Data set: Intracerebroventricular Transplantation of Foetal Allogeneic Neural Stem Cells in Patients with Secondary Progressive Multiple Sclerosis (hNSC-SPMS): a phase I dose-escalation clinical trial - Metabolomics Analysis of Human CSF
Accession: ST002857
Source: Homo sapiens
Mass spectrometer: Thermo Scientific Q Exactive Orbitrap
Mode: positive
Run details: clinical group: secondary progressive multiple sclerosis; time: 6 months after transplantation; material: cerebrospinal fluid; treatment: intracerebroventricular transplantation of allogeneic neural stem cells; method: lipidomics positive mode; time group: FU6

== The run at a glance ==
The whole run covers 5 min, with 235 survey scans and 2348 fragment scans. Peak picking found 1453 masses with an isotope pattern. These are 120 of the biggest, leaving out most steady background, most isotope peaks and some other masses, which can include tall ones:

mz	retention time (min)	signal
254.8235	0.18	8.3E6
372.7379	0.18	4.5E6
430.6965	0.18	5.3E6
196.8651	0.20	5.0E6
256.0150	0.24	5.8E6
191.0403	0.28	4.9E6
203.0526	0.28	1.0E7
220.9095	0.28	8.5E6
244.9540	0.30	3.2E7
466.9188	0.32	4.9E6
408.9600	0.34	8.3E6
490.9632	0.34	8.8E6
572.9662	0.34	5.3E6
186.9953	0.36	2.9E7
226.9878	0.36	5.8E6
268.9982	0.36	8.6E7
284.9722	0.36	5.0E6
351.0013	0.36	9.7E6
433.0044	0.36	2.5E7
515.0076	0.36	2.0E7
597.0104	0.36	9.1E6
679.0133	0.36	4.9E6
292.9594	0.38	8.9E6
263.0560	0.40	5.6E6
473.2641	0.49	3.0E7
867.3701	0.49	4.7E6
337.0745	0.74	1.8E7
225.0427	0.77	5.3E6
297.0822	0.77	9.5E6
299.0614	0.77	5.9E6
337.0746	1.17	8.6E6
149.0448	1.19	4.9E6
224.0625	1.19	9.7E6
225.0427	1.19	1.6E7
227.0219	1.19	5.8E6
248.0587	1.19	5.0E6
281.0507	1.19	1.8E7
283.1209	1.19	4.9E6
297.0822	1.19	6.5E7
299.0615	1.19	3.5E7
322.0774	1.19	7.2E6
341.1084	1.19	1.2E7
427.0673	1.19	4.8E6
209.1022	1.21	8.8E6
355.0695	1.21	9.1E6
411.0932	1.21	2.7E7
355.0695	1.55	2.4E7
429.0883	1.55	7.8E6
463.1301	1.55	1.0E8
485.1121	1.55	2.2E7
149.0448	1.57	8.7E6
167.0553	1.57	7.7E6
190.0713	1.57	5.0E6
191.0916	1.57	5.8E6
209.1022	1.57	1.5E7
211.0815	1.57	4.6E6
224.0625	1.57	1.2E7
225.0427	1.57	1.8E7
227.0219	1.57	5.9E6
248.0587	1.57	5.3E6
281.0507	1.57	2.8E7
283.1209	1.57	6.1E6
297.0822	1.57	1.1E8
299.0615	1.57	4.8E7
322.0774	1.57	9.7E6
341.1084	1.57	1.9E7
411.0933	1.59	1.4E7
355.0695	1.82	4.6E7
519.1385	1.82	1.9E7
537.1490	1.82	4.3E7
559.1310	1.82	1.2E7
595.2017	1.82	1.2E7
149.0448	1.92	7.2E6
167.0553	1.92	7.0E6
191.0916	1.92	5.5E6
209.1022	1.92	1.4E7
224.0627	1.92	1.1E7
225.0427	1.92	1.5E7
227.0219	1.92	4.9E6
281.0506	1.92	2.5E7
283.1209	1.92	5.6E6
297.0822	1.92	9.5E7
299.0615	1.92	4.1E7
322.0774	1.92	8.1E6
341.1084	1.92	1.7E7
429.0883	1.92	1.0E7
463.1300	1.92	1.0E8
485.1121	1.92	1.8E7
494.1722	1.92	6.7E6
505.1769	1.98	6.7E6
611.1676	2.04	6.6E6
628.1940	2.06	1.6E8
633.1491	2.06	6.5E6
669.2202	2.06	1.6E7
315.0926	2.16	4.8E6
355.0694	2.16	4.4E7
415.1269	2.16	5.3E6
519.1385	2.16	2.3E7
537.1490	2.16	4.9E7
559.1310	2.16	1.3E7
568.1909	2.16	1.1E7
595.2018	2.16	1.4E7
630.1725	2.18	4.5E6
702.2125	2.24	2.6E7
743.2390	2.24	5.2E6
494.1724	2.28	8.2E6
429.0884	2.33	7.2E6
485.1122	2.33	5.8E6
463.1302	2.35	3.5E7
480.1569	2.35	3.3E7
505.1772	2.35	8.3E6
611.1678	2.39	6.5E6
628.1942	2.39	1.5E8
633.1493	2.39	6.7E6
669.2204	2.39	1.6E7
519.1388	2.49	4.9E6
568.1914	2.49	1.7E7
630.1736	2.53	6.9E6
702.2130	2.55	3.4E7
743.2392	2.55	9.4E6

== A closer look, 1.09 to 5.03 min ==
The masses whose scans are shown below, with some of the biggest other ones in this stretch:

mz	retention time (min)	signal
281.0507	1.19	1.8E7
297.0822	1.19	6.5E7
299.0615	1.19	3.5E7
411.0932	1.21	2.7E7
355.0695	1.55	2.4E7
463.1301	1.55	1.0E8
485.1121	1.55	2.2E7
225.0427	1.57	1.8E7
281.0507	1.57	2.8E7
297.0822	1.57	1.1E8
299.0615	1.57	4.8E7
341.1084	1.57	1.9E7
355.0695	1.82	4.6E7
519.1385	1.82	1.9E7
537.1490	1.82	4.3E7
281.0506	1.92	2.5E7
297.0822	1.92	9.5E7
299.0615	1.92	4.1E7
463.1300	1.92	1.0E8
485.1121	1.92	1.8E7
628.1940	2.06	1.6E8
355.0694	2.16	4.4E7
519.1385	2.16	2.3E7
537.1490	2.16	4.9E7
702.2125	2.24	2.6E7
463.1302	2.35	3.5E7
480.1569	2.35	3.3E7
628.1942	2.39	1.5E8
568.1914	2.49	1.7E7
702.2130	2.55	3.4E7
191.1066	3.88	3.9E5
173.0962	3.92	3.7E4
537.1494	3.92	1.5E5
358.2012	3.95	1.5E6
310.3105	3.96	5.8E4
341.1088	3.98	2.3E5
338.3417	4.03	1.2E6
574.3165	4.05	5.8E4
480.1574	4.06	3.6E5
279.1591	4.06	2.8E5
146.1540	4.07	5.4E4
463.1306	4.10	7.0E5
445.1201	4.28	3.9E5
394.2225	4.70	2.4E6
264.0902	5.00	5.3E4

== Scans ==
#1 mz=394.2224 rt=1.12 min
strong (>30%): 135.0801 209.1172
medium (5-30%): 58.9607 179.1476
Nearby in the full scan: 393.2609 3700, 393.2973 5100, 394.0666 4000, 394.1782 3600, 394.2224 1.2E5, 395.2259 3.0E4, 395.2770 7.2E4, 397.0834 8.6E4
Likely Bisphenol A bis(2,3-dihydroxypropyl) ether, CC(C)(c1ccc(OCC(O)CO)cc1)c1ccc(OCC(O)CO)cc1 (C21H28O6, [M+NH4]+). (p = 0.89). Class: Benzene and substituted derivatives.
Peak assignments:
  135.0801 = C9H11O+
  209.1172 = C12H17O3+ from *C(C)(C)c1ccc(OCC(O)CO)cc1
Ranked candidates for C21H28O6 [M+NH4]+:
  Bisphenol A bis(2,3-dihydroxypropyl) ether, CC(C)(c1ccc(OCC(O)CO)cc1)c1ccc(OCC(O)CO)cc1 89%
  something else 11%

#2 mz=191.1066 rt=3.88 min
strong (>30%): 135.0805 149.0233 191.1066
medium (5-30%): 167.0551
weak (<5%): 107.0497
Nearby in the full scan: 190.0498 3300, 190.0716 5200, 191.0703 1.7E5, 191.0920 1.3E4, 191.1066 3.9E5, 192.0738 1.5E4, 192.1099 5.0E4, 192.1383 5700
Ion formula C12H15O2+; adduct and structure open. This ion alone may not settle the call. Some main peaks are unassigned, so the spectrum may be mixed.

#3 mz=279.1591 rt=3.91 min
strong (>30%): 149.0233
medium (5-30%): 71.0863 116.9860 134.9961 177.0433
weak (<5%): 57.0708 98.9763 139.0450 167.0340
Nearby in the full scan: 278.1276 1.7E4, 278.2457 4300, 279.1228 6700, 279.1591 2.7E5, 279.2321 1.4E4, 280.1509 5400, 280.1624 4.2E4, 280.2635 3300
Tentatively MEHP, CCCCC(CC)COC(=O)c1ccccc1C(=O)O (C16H22O4, [M+H]+). (p = 0.55). Class: Benzene and substituted derivatives.
Peak assignments:
  57.0708 = C4H9+
  71.0863 = C5H11+
  149.0233 = C8H5O3+
Ranked candidates for C16H22O4 [M+H]+:
  MEHP, CCCCC(CC)COC(=O)c1ccccc1C(=O)O 55%
  Dibutyl phthalate, CCCCOC(=O)c1ccccc1C(=O)OCCCC 8%
  Octyl hydrogen phthalate, CCCCCCCCOC(=O)c1ccccc1C(=O)O 6%
  Diisobutyl phthalate, CC(C)COC(=O)c1ccccc1C(=O)OCC(C)C 4%
  something else 27%

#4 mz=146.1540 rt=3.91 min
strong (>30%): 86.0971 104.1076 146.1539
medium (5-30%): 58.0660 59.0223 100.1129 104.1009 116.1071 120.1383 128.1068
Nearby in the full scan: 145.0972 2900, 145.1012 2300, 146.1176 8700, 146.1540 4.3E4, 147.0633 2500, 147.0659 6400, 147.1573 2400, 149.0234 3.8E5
Ion C8H20NO+, likely [M+H]+ of C8H19NO; structure open. (p = 0.87). Class: Organonitrogen compounds.
Peak assignments:
  58.0660 = C3H8N+ (C5H12O lost)
  86.0971 = C5H12N+ (C3H8O lost)
  100.1129 = C6H14N+ (C2H6O lost)
  104.1076 = C5H14NO+ (C3H6 lost)
  116.1071 = C6H14NO+ (C2H6 lost)
  146.1539 = C8H20NO+ (precursor)
Ranked candidates for C8H19NO [M+H]+:
  N-ethyl-N-propylpropan-1-amine oxide, CCC[N+]([O-])(CC)CCC 31%
  CCCC[N+](C)([O-])CCC (in silico) 6%
  something else 63%

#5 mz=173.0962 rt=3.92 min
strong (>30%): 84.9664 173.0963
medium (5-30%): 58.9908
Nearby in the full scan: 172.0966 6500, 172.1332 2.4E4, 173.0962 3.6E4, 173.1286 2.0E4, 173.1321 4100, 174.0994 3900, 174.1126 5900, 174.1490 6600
Tentative composition C12H13O+. A better scan would help confirm this.

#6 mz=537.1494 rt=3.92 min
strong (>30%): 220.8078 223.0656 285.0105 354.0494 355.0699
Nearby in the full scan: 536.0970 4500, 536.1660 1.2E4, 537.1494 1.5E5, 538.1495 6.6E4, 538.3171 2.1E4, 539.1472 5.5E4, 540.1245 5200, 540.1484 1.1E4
Likely siloxane background ion. A better scan would help confirm this. (p = 0.93)

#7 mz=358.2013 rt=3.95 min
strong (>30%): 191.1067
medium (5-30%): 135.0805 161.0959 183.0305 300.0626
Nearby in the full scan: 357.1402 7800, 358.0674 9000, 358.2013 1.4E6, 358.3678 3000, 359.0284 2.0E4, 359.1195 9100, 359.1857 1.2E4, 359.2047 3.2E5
Likely Bisphenol A diglycidyl ether, CC(C)(c1ccc(OCC2CO2)cc1)c1ccc(OCC2CO2)cc1 (C21H24O4, [M+NH4]+). (p = 0.89). Class: Benzene and substituted derivatives.
Peak assignments:
  135.0805 = C9H11O+
  161.0959 = C11H13O+
  191.1067 = C12H15O2+ from *C(C)(C)c1ccc(OCC2CO2)cc1
Ranked candidates for C21H24O4 [M+NH4]+:
  Bisphenol A diglycidyl ether, CC(C)(c1ccc(OCC2CO2)cc1)c1ccc(OCC2CO2)cc1 89%
  something else 11%

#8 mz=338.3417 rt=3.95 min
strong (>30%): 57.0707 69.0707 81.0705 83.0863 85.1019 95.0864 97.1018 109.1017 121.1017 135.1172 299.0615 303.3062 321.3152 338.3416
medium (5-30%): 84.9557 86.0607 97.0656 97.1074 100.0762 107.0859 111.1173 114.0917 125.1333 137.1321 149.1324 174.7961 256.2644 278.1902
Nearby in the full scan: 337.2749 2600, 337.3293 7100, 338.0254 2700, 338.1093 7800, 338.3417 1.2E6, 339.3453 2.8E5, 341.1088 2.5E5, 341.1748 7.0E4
Probably FA 22:1 amide, C22H43NO, as [M+H]+. (p = 0.90).
Peak assignments:
  57.0707 = C4H9+
  69.0707 = C5H9+
  81.0705 = C6H9+
  83.0863 = C6H11+
  85.1019 = C6H13+
  86.0607 = C4H8NO+
  95.0864 = C7H11+
  97.0656 = C6H9O+
  97.1018 = C7H13+
  100.0762 = C5H10NO+
  107.0859 = C8H11+
  109.1017 = C8H13+
  111.1173 = C8H15+
  114.0917 = C6H12NO+
  121.1017 = C9H13+
  125.1333 = C9H17+
  135.1172 = C10H15+
  137.1321 = C10H17+
  149.1324 = C11H17+
  256.2644 = C16H34NO+ (C6H10 lost)
  303.3062 = C22H39+ (H2O + NH3 lost)
  321.3152 = C22H41O+ (NH3 lost)
  338.3416 = C22H44NO+ (precursor)

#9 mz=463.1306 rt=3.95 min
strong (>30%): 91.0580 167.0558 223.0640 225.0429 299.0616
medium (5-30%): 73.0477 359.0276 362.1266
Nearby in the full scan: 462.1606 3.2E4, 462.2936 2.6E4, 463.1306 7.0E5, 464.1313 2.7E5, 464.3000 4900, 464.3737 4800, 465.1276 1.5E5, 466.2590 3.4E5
Likely siloxane background ion. (p = 0.90)

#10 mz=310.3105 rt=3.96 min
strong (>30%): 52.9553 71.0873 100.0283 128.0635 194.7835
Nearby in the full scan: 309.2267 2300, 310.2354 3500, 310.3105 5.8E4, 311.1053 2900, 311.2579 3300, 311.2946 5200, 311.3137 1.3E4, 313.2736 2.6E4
Tentative composition C20H40NO+. Some main peaks are unassigned, so the spectrum may be mixed.

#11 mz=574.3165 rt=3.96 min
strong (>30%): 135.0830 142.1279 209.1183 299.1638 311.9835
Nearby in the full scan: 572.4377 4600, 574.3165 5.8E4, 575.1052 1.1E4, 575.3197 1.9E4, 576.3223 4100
Tentative composition C35H44NO6+. The call may need more than this one scan. Some main peaks are unassigned, so the spectrum may be mixed.

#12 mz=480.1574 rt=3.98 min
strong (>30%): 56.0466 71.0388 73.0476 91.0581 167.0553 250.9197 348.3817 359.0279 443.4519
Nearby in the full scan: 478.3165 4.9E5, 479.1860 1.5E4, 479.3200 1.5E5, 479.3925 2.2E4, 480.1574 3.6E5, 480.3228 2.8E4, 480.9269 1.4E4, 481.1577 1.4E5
Likely siloxane background ion. (p = 0.95)

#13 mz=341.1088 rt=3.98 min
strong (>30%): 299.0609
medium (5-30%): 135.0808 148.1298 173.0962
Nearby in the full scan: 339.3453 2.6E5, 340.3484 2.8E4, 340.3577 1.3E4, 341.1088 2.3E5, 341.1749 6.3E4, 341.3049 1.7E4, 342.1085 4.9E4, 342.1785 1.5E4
Likely siloxane background ion. (p = 0.95)

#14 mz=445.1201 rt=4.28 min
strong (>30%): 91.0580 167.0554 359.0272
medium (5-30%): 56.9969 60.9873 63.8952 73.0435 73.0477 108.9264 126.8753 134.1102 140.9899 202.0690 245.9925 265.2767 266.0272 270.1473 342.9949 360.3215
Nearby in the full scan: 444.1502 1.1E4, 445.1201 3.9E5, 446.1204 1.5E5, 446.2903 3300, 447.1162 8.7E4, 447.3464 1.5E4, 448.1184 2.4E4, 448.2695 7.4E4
Likely siloxane background ion. (p = 0.56)

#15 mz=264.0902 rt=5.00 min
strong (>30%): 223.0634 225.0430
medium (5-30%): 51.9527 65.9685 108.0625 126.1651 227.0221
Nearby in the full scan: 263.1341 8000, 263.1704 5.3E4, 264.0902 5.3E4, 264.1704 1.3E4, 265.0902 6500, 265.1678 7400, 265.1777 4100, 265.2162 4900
Likely siloxane background ion. (p = 0.95)

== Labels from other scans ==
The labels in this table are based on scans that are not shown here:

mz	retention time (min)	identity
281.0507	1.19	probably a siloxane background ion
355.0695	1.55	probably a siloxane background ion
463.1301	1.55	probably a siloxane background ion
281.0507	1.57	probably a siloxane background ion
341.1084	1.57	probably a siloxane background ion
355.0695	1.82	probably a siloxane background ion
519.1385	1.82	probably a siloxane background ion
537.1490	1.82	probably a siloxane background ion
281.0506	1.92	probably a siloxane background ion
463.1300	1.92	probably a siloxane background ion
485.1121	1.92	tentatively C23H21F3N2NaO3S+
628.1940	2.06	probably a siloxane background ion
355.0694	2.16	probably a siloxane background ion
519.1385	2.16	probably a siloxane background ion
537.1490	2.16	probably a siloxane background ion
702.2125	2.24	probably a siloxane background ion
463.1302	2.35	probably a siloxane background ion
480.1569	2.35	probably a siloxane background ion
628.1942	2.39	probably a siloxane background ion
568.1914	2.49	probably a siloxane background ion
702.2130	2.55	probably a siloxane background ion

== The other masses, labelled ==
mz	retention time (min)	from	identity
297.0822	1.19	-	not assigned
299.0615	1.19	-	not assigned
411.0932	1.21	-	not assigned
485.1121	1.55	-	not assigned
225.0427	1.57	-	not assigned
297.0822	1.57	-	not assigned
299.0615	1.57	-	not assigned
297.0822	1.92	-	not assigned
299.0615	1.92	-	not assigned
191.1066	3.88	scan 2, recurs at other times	probably C12H15O2+ (the spectrum may be mixed) (perhaps background, or a peak's tail)
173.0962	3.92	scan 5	tentatively C12H13O+
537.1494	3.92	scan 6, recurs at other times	probably a siloxane background ion (perhaps background, or a peak's tail)
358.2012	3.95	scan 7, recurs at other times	likely Bisphenol A diglycidyl ether, C21H24O4 [M+NH4]+, usually a lab contaminant (perhaps background, or a peak's tail)
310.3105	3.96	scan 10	tentatively C20H40NO+ (the spectrum may be mixed)
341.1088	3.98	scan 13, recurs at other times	probably a siloxane background ion (perhaps background, or a peak's tail)
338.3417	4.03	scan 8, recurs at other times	likely FA 22:1 amide, C22H43NO [M+H]+, usually a lab contaminant (perhaps background, or a peak's tail)
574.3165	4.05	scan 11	tentatively C35H44NO6+ (the spectrum may be mixed)
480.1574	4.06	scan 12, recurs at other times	probably a siloxane background ion (perhaps background, or a peak's tail)
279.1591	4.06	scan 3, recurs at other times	tentatively MEHP, C16H22O4 [M+H]+, usually a lab contaminant (perhaps background, or a peak's tail)
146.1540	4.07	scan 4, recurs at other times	probably C8H19NO [M+H]+ (perhaps background, or a peak's tail)
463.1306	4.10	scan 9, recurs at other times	probably a siloxane background ion (perhaps background, or a peak's tail)
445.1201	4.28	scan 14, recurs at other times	probably a siloxane background ion (perhaps background, or a peak's tail)
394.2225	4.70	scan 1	likely Bisphenol A bis(2,3-dihydroxypropyl) ether, C21H28O6 [M+NH4]+, usually a lab contaminant
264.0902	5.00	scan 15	probably a siloxane background ion